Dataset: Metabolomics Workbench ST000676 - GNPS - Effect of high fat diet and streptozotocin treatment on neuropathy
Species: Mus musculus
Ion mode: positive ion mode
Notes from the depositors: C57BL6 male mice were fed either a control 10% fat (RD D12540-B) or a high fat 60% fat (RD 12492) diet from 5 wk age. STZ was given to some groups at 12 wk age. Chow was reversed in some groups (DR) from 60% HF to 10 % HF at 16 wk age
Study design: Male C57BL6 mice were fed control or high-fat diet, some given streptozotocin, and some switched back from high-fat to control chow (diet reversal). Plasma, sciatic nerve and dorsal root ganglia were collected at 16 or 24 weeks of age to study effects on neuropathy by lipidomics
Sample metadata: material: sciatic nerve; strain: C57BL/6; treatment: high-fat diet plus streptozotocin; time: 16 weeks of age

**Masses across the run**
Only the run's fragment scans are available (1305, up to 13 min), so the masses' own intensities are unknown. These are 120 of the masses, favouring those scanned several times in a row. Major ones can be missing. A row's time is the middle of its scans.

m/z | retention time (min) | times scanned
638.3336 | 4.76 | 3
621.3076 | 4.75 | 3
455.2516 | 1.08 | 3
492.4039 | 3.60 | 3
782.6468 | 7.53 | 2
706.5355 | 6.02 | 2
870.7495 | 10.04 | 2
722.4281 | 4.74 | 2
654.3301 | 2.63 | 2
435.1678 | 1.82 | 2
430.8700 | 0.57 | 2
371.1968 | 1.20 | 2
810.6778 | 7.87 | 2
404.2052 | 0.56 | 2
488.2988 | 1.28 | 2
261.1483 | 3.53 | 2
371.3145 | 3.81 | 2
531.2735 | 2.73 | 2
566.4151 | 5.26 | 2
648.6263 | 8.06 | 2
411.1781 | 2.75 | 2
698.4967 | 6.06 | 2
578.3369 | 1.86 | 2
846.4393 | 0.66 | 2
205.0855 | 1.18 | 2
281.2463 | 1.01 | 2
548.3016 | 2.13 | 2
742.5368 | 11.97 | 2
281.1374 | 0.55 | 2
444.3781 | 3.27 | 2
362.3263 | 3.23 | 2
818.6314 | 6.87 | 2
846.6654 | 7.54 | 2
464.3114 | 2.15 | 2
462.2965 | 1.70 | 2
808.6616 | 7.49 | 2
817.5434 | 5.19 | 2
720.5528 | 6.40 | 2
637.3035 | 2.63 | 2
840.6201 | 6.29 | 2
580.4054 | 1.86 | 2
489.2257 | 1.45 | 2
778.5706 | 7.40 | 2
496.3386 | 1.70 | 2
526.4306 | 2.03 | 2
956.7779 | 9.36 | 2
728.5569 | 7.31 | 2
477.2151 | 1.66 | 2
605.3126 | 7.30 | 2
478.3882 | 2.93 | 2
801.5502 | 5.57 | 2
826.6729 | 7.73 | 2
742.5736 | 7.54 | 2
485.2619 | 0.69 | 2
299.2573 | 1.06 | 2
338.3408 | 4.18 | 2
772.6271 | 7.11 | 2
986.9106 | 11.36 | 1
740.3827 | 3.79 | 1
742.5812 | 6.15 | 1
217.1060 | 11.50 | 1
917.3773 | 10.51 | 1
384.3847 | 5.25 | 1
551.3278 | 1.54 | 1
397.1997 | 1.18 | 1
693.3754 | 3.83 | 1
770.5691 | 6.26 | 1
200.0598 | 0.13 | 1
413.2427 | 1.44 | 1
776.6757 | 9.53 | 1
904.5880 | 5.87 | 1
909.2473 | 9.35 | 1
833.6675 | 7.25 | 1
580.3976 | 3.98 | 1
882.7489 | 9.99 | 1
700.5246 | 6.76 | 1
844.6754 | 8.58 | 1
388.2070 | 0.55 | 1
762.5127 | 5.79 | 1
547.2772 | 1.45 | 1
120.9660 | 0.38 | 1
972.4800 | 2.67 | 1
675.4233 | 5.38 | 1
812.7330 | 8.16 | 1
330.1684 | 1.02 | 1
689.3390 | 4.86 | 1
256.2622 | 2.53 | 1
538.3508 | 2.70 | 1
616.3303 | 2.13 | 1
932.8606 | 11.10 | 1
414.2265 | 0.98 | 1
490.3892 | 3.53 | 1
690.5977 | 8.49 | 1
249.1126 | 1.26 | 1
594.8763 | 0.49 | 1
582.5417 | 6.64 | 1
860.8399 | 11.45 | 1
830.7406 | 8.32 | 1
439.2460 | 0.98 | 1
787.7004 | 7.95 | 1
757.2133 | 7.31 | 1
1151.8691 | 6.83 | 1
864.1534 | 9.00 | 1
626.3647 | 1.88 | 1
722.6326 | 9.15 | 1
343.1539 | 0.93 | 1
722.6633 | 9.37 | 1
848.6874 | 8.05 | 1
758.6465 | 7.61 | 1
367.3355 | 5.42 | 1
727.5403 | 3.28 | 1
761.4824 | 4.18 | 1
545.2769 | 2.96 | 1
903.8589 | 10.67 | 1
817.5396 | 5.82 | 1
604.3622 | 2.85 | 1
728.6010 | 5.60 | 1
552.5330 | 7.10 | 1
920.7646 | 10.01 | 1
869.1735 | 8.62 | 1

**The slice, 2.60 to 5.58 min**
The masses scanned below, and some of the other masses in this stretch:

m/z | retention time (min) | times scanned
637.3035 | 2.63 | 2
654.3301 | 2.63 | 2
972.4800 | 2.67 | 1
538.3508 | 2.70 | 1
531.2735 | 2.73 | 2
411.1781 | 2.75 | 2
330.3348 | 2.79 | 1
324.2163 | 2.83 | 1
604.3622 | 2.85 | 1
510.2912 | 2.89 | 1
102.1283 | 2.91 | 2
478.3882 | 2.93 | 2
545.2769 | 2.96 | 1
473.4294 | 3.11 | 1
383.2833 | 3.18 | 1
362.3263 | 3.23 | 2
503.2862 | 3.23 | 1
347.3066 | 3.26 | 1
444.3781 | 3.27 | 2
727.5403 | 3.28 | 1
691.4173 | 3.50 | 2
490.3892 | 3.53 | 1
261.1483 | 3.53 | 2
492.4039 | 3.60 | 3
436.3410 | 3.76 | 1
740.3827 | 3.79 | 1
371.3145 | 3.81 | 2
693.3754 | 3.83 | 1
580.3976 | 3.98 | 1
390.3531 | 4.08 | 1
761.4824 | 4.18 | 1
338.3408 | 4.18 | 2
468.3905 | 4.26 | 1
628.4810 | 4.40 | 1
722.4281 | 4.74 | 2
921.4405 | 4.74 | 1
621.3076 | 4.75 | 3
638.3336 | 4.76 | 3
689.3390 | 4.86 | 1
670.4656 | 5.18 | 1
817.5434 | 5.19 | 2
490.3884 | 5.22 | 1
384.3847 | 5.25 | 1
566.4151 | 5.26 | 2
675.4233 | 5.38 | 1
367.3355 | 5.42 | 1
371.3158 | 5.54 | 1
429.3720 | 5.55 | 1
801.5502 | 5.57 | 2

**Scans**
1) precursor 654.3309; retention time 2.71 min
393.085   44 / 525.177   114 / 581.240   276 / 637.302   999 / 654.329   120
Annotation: Tentatively CC(C)(C)c1ccc(OP2(=O)OCC3(CO2)COP(=O)(Oc2ccc(C(C)(C)C)cc2C(C)(C)C)OC3)c(C(C)(C)C)c1 (C33H50O8P2, [M+NH4]+).
Peaks: m/z 654.329 C33H54NO8P2+ precursor; m/z 637.302 C33H51O8P2+ (NH3 lost); m/z 581.240 C29H43O8P2+ (C4H11N lost); m/z 525.177 C25H35O8P2+; m/z 393.085 C15H23O8P2+
Structure candidates for C33H50O8P2 [M+NH4]+, most likely first: CC(C)(C)c1ccc(OP2(=O)OCC3(CO2)COP(=O)(Oc2ccc(C(C)(C)C)cc2C(C)(C)C)OC3)c(C(C)(C)C)c1: 63%; none of these: 37%

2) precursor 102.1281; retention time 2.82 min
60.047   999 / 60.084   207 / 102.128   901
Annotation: Tentative composition C6H16N+.

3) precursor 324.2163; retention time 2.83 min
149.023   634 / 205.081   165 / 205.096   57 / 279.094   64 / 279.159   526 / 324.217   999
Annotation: Tentative composition C18H30NO4+. This scan alone may not settle the call.
Peaks: m/z 324.217 C18H30NO4+ precursor; m/z 279.159 C16H23O4+ (C2H7N lost); m/z 149.023 C8H5O3+

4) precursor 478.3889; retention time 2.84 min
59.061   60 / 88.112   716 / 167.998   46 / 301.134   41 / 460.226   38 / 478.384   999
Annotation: Small ions: 88.112 C5H14N+, 59.061 C2H7N2+.

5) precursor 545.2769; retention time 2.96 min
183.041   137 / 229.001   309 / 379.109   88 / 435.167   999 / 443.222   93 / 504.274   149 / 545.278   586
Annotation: Candidate ion formulas, none certain: C32H43NaO4P+ 0.11.

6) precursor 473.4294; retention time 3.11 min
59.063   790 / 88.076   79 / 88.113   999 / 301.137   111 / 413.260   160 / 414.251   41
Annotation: Small ions: 88.113 C5H14N+, 88.076 C4H10NO+.

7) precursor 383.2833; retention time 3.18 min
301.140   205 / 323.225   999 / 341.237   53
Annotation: Candidate ion formulas, none certain: C20H39N4OS+ 0.11.

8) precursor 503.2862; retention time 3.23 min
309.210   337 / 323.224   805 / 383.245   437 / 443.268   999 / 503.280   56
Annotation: Losses from the precursor: C2H4O2 to 443.268, C6H12O6 to 323.224.

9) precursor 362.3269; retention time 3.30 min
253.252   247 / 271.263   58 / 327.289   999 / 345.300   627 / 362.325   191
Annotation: Probably MG 17:0, C20H40O4, as [M+NH4]+.
Peaks: m/z 362.325 C20H44NO4+ precursor; m/z 345.300 C20H41O4+ (NH3 lost); m/z 327.289 C20H39O3+ (H2O + NH3 lost); m/z 271.263 C17H35O2+ (C3H9NO2 lost); m/z 253.252 C17H33O+

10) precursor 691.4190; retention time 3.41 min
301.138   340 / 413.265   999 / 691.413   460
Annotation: Tentative composition C40H60NaO8+.
Peaks: m/z 691.413 C40H60NaO8+ precursor; m/z 413.265 C24H38NaO4+

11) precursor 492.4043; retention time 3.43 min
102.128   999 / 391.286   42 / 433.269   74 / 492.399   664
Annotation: Tentative composition C30H54NO4+. This scan alone may not settle the call.
Peaks: m/z 492.399 C30H54NO4+ precursor; m/z 391.286 C24H39O4+; m/z 102.128 C6H16N+

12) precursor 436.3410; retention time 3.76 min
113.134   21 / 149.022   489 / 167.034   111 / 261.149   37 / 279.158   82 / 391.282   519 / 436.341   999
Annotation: Likely formula C26H42O4 ([M+NH4]+, ion C26H46NO4+). Class: Benzene and substituted derivatives.
Peaks: m/z 436.341 C26H46NO4+ precursor; m/z 391.282 C24H39O4+ (C2H7N lost); m/z 279.158 C16H23O4+; m/z 167.034 C8H7O4+; m/z 149.022 C8H5O3+

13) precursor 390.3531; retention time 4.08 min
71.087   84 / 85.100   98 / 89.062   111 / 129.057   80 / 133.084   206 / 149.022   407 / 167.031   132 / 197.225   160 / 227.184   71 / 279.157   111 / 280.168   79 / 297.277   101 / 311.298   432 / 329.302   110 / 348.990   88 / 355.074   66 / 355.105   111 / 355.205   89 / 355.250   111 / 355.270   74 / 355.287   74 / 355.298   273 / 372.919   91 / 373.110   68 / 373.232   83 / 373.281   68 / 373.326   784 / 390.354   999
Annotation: Losses from the precursor: NH3 to 373.326.

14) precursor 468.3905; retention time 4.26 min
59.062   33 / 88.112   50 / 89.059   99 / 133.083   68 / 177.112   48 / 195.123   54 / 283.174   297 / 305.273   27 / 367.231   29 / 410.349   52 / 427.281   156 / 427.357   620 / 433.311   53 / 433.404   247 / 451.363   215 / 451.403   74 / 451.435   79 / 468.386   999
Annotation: Small ions: 89.059 C4H9O2+, 88.112 C5H14N+.

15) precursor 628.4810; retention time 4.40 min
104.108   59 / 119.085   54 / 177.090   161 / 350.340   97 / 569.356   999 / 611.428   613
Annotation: Small ions: 119.085 C9H11+, 104.108 C5H14NO+.

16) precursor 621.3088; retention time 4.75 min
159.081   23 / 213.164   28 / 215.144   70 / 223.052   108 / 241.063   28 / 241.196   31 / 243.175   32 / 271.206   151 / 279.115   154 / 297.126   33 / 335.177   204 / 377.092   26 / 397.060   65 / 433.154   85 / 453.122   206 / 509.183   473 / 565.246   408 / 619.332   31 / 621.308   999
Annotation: Likely formula C33H50O7P2 ([M+H]+, ion C33H51O7P2+).
Peaks: m/z 621.308 C33H51O7P2+ precursor; m/z 565.246 C29H43O7P2+ (C4H8 lost); m/z 509.183 C25H35O7P2+; m/z 453.122 C21H27O7P2+; m/z 433.154 C19H31O7P2+; m/z 397.060 C17H19O7P2+; m/z 377.092 C15H23O7P2+; m/z 335.177 C19H28O3P+; m/z 279.115 C15H20O3P+; m/z 271.206 C19H27O+; m/z 243.175 C17H23O+; m/z 241.196 C18H25+; m/z 241.063 C11H14O4P+; m/z 223.052 C11H12O3P+; m/z 215.144 C15H19O+; m/z 213.164 C16H21+; m/z 159.081 C11H11O+

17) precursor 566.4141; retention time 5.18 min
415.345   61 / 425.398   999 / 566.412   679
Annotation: Fragments are those of a lysophosphatidylethanolamine. Mass fits LPE 24:0, C29H60NO7P, as [M+H]+.
Peaks: m/z 566.412 C29H61NO7P+ precursor; m/z 425.398 C27H53O3+

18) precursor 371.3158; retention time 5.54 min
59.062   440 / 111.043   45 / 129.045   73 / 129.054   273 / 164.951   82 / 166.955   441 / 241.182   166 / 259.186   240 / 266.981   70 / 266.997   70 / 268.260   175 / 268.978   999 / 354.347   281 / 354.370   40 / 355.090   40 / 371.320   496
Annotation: Tentative composition C22H43O4+. This scan alone may not settle the call.

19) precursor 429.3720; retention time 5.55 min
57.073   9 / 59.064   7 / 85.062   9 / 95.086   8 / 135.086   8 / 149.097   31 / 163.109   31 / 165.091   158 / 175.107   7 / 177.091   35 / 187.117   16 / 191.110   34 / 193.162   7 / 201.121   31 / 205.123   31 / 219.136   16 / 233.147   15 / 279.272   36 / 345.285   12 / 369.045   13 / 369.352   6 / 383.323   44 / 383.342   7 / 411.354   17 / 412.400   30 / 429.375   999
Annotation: Ion formula C29H49O2+; adduct and structure open.

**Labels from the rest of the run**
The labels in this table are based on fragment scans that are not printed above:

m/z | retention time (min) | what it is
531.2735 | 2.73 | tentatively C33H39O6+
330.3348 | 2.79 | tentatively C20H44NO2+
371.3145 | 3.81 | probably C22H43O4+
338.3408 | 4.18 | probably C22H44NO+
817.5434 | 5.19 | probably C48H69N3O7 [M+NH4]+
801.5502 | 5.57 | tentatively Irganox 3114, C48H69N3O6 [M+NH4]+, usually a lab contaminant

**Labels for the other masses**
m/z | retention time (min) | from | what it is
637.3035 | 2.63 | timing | probably [M+H]+ of the molecule that gives 654.3301 (C33H50O8P2), usually a lab contaminant
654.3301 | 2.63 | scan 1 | tentatively CC(C)(C)c1ccc(OP2(=O)OCC3(CO2)COP(=O)(Oc2ccc(C(C)(C)C)cc2C(C)(C)C)OC3)c(C(C)(C)C)c1, C33H50O8P2 [M+NH4]+, usually a lab contaminant
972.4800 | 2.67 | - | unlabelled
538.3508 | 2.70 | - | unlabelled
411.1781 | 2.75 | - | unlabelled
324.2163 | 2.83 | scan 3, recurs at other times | tentatively C18H30NO4+ (perhaps background, or a peak's tail)
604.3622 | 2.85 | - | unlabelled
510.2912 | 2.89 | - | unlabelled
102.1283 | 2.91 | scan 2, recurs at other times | tentatively C6H16N+ (perhaps background, or a peak's tail)
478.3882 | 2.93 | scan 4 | unlabelled
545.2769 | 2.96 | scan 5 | unlabelled
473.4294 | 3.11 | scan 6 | unlabelled
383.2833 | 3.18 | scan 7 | unlabelled
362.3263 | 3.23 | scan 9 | likely MG 17:0, C20H40O4 [M+NH4]+
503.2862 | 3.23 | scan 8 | unlabelled
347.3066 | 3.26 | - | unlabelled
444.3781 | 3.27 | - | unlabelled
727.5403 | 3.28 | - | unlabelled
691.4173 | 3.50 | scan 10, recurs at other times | tentatively C40H60NaO8+ (perhaps background, or a peak's tail)
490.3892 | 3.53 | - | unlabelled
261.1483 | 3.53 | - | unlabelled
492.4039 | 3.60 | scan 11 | tentatively C30H54NO4+
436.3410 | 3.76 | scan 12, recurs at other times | probably C26H42O4 [M+NH4]+ (perhaps background, or a peak's tail)
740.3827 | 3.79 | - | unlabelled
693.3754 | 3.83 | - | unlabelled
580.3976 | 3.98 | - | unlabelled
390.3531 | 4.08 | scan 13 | unlabelled
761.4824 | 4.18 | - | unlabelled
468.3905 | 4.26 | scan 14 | unlabelled
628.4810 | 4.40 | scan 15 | unlabelled
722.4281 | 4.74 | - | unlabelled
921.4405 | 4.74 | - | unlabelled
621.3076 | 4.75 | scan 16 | probably C33H50O7P2 [M+H]+
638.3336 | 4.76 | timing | probably [M+NH4]+ of the molecule that gives 621.3076 (C33H50O7P2)
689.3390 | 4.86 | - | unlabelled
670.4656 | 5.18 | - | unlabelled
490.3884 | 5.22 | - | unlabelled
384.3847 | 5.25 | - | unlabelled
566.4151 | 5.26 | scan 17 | LPE 24:0, C29H60NO7P [M+H]+
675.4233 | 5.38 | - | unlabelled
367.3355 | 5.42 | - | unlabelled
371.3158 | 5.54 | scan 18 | tentatively C22H43O4+
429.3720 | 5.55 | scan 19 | probably C29H49O2+

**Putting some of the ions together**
- At 2.63 min, 2 masses probably come from one molecule, tentatively CC(C)(C)c1ccc(OP2(=O)OCC3(CO2)COP(=O)(Oc2ccc(C(C)(C)C)cc2C(C)(C)C)OC3)c(C(C)(C)C)c1 (C33H50O8P2), usually a lab contaminant: 654.3301 [M+NH4]+ and 637.3035 [M+H]+.
- At 4.75 min, 2 masses probably come from one molecule, C33H50O7P2: 621.3076 [M+H]+ and 638.3336 [M+NH4]+.